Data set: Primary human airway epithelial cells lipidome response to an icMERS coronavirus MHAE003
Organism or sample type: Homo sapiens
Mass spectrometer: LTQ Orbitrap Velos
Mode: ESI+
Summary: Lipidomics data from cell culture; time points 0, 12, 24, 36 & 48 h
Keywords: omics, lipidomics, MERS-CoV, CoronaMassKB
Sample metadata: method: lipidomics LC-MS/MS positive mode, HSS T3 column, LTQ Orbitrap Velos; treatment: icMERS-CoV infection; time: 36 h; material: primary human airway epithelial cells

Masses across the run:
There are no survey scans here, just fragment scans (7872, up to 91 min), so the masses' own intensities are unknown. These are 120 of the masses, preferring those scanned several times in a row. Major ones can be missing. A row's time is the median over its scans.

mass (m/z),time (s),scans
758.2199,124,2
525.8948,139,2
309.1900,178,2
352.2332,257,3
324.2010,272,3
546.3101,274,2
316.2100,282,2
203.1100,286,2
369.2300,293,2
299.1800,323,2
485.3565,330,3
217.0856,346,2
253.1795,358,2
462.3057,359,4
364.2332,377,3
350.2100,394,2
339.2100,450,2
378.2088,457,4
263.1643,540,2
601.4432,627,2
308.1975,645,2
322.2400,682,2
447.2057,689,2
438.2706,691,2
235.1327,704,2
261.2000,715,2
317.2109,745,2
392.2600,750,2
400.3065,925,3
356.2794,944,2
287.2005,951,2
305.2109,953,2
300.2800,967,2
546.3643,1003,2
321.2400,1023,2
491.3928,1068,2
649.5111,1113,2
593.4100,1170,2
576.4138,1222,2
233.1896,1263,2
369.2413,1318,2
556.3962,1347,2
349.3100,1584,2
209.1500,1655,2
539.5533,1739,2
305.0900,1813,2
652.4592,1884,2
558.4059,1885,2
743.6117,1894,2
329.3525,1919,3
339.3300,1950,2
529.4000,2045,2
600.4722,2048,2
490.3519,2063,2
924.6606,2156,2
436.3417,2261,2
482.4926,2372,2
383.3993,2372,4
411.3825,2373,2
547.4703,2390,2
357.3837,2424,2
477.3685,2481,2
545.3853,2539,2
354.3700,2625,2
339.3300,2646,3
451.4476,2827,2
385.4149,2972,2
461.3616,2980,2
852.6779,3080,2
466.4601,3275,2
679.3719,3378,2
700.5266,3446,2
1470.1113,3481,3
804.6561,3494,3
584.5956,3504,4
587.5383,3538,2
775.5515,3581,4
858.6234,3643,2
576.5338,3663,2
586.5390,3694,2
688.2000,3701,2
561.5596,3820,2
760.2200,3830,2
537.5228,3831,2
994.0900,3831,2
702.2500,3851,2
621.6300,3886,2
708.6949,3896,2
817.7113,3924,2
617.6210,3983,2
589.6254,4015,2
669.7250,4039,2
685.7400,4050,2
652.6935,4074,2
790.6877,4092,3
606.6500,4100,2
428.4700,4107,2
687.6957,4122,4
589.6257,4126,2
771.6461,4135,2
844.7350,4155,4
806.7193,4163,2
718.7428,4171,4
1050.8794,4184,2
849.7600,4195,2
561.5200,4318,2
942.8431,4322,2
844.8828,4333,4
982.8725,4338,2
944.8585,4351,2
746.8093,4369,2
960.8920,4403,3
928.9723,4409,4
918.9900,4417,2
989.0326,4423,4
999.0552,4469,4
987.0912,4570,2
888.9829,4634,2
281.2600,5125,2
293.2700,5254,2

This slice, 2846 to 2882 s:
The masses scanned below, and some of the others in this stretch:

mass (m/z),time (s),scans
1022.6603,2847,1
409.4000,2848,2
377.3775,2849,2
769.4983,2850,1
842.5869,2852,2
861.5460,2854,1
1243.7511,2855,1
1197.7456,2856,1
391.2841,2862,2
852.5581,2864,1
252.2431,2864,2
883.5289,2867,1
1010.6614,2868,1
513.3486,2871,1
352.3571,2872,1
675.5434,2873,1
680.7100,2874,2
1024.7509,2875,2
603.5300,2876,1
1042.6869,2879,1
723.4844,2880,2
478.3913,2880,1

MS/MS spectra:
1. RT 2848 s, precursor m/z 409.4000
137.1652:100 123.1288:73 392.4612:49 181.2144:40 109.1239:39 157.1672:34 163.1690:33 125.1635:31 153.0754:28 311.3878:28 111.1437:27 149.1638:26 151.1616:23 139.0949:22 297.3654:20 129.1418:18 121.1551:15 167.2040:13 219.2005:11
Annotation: The ion is C27H53O2+. This scan alone may not settle the call. Much of the strong signal is not assigned to this ion.

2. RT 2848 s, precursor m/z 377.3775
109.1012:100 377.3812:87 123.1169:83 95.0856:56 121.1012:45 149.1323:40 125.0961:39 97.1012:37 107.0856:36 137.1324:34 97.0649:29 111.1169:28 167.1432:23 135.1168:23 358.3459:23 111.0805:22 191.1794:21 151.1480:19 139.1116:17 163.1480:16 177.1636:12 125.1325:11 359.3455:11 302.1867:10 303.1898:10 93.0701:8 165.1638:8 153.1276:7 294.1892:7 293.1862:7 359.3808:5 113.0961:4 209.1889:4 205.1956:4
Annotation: Ranked ion formulas (unconfirmed): C26H49O+, score 0.72. Assuming C26H49O+: assigned ions: 209.1889 C14H25O+, 205.1956 C15H25+, 191.1794 C14H23+, 177.1636 C13H21+, 167.1432 C11H19O+, 165.1638 C12H21+, 163.1480 C12H19+, 153.1276 C10H17O+, 151.1480 C11H19+, 149.1323 C11H17+, 139.1116 C9H15O+, 137.1324 C10H17+, 135.1168 C10H15+, 125.1325 C9H17+, 125.0961 C8H13O+, 123.1169 C9H15+, 121.1012 C9H13+, 113.0961 C7H13O+, 111.1169 C8H15+, 111.0805 C7H11O+, 109.1012 C8H13+, 107.0856 C8H11+, 97.1012 C7H13+, 97.0649 C6H9O+, 95.0856 C7H11+, 93.0701 C7H9+. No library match.

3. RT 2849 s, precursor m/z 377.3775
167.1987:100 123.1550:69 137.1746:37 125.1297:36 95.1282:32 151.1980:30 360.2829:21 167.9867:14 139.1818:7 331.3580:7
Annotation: Best ion formula, uncertain: C26H49O+. This scan alone may not settle the call. Much of the strong signal is not assigned to this ion.

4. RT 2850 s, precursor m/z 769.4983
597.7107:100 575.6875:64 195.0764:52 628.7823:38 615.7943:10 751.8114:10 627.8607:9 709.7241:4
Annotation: Best ion formula, uncertain: C40H75NaO10P+. Another ion of the same compound would help confirm this. Much of the strong signal is not assigned to this ion.

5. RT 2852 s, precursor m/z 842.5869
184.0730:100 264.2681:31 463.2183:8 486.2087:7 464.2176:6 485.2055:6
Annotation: Best ion formula, uncertain: C46H85NO10P+. This scan alone may not settle the call.
Peak assignments:
- m/z 264.2681 C18H34N+
- m/z 184.0730 C5H15NO4P+

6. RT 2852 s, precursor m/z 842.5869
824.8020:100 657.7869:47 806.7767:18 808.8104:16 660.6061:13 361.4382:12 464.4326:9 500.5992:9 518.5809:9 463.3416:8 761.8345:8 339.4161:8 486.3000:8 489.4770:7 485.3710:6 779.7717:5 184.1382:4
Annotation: Best ion formula, uncertain: C46H85NO10P+. This scan alone may not settle the call. Much of the strong signal is not assigned to this ion.

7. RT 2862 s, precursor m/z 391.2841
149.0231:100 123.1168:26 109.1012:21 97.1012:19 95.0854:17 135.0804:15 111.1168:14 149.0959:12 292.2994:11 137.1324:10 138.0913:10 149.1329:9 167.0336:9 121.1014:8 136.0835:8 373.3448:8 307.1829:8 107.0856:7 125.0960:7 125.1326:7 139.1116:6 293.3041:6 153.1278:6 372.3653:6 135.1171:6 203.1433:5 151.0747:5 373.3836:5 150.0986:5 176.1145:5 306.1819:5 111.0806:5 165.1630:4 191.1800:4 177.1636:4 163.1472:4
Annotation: Best ion formula, uncertain: C24H39O4+. Class: Benzene and substituted derivatives.
Peak assignments:
- m/z 203.1433 C14H19O+
- m/z 191.1800 C14H23+
- m/z 177.1636 C13H21+
- m/z 167.0336 C8H7O4+
- m/z 165.1630 C12H21+
- m/z 163.1472 C12H19+
- m/z 153.1278 C10H17O+
- m/z 151.0747 C9H11O2+
- m/z 149.1329 C11H17+
- m/z 149.0959 C10H13O+
- m/z 149.0231 C8H5O3+
- m/z 139.1116 C9H15O+
- m/z 137.1324 C10H17+
- m/z 135.1171 C10H15+
- m/z 135.0804 C9H11O+
- m/z 125.1326 C9H17+
- m/z 125.0960 C8H13O+
- m/z 123.1168 C9H15+
- m/z 121.1014 C9H13+
- m/z 111.1168 C8H15+
- m/z 111.0806 C7H11O+
- m/z 109.1012 C8H13+
- m/z 107.0856 C8H11+
- m/z 97.1012 C7H13+
- m/z 95.0854 C7H11+

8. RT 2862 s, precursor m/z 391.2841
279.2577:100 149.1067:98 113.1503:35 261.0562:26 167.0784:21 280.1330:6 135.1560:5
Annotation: Best ion formula, uncertain: C24H39O4+. This scan alone may not settle the call. Much of the strong signal is not assigned to this ion.

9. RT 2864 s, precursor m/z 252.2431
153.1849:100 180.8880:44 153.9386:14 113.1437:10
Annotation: The ion is C15H30N3+. This scan alone may not settle the call. Much of the strong signal is not assigned to this ion.

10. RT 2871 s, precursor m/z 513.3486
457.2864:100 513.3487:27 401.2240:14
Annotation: Best ion formula, uncertain: C32H50O3P+.
Peak assignments:
- m/z 513.3487 precursor
- m/z 457.2864 C28H42O3P+ (loss of C4H8)
- m/z 401.2240 C24H34O3P+
Structure candidates for C32H49O3P [M+H]+, most likely first:
- CC(C)COp1oc2c(C(C)(C)C)cc(C(C)(C)C)cc2c2cc(C(C)(C)C)cc(C(C)(C)C)c2o1 12%
- CCCCOp1oc2c(C(C)(C)C)cc(C(C)(C)C)cc2c2cc(C(C)(C)C)cc(C(C)(C)C)c2o1 (in silico) 8%
- CC(C)COp1oc2c(CC(C)C)cc(CC(C)C)cc2c2cc(CC(C)C)cc(CC(C)C)c2o1 4%
- not listed 76%

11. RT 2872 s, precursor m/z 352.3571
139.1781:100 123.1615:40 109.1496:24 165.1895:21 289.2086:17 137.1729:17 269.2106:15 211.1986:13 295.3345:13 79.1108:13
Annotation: Best ion formula, uncertain: C23H46NO+. This scan alone may not settle the call. Much of the strong signal is not assigned to this ion.

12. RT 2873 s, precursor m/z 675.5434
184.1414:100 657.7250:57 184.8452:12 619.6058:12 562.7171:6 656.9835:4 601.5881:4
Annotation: The ion is C37H76N2O6P+. This scan alone may not settle the call. Much of the strong signal is not assigned to this ion.

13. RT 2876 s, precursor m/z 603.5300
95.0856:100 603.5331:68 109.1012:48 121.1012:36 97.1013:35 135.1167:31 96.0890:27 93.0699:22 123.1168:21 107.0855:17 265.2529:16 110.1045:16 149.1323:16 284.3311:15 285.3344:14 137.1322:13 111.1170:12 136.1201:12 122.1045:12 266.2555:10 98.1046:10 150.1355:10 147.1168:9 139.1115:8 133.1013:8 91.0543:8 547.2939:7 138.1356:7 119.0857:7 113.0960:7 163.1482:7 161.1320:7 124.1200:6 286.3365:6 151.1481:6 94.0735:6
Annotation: C39H71O4+; most likely C39H72O5 as [M+H-H2O]+. No structure assigned. Class: Glycerolipids.
Peak assignments:
- m/z 603.5331 precursor
- m/z 265.2529 C18H33O+
- m/z 163.1482 C12H19+
- m/z 161.1320 C12H17+
- m/z 151.1481 C11H19+
- m/z 149.1323 C11H17+
- m/z 147.1168 C11H15+
- m/z 139.1115 C9H15O+
- m/z 137.1322 C10H17+
- m/z 135.1167 C10H15+
- m/z 133.1013 C10H13+
- m/z 123.1168 C9H15+
- m/z 121.1012 C9H13+
- m/z 119.0857 C9H11+
- m/z 113.0960 C7H13O+
- m/z 111.1170 C8H15+
- m/z 109.1012 C8H13+
- m/z 107.0855 C8H11+
- m/z 97.1013 C7H13+
- m/z 95.0856 C7H11+
- m/z 93.0699 C7H9+
- m/z 91.0543 C7H7+

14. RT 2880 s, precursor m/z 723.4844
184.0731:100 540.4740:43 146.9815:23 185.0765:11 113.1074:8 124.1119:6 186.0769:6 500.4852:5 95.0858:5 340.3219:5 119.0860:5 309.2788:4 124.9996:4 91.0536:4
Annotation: By mass alone: 124.1119 C8H14N+, 113.1074 C6H13N2+. Formula: undetermined. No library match.

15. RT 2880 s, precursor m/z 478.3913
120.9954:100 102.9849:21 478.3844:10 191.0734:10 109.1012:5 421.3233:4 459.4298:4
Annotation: Ranked ion formulas (unconfirmed): C26H56NO4S+, score 0.17. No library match.

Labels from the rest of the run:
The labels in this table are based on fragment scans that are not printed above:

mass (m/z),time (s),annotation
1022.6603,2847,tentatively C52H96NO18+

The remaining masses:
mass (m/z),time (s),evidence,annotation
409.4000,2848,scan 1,probably C27H53O2+ (the spectrum may be mixed)
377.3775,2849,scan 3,tentatively C26H49O+ (the spectrum may be mixed)
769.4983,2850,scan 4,tentatively C40H75NaO10P+ (the spectrum may be mixed)
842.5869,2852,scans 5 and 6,tentatively C46H85NO10P+
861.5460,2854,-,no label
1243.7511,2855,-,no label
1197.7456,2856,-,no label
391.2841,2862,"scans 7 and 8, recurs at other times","tentatively C24H39O4+ (perhaps background, or a peak's tail)"
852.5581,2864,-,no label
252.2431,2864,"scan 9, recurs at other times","probably C15H30N3+ (the spectrum may be mixed) (perhaps background, or a peak's tail)"
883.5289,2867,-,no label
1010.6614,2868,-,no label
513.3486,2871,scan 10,tentatively C32H50O3P+
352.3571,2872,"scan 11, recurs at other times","tentatively C23H46NO+ (the spectrum may be mixed) (perhaps background, or a peak's tail)"
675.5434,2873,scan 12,probably C37H76N2O6P+ (the spectrum may be mixed)
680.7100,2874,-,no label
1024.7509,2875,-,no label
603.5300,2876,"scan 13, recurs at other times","probably C39H72O5 [M+H-H2O]+ (perhaps background, or a peak's tail)"
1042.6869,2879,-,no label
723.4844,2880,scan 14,no label
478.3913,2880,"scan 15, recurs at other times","no label (perhaps background, or a peak's tail)"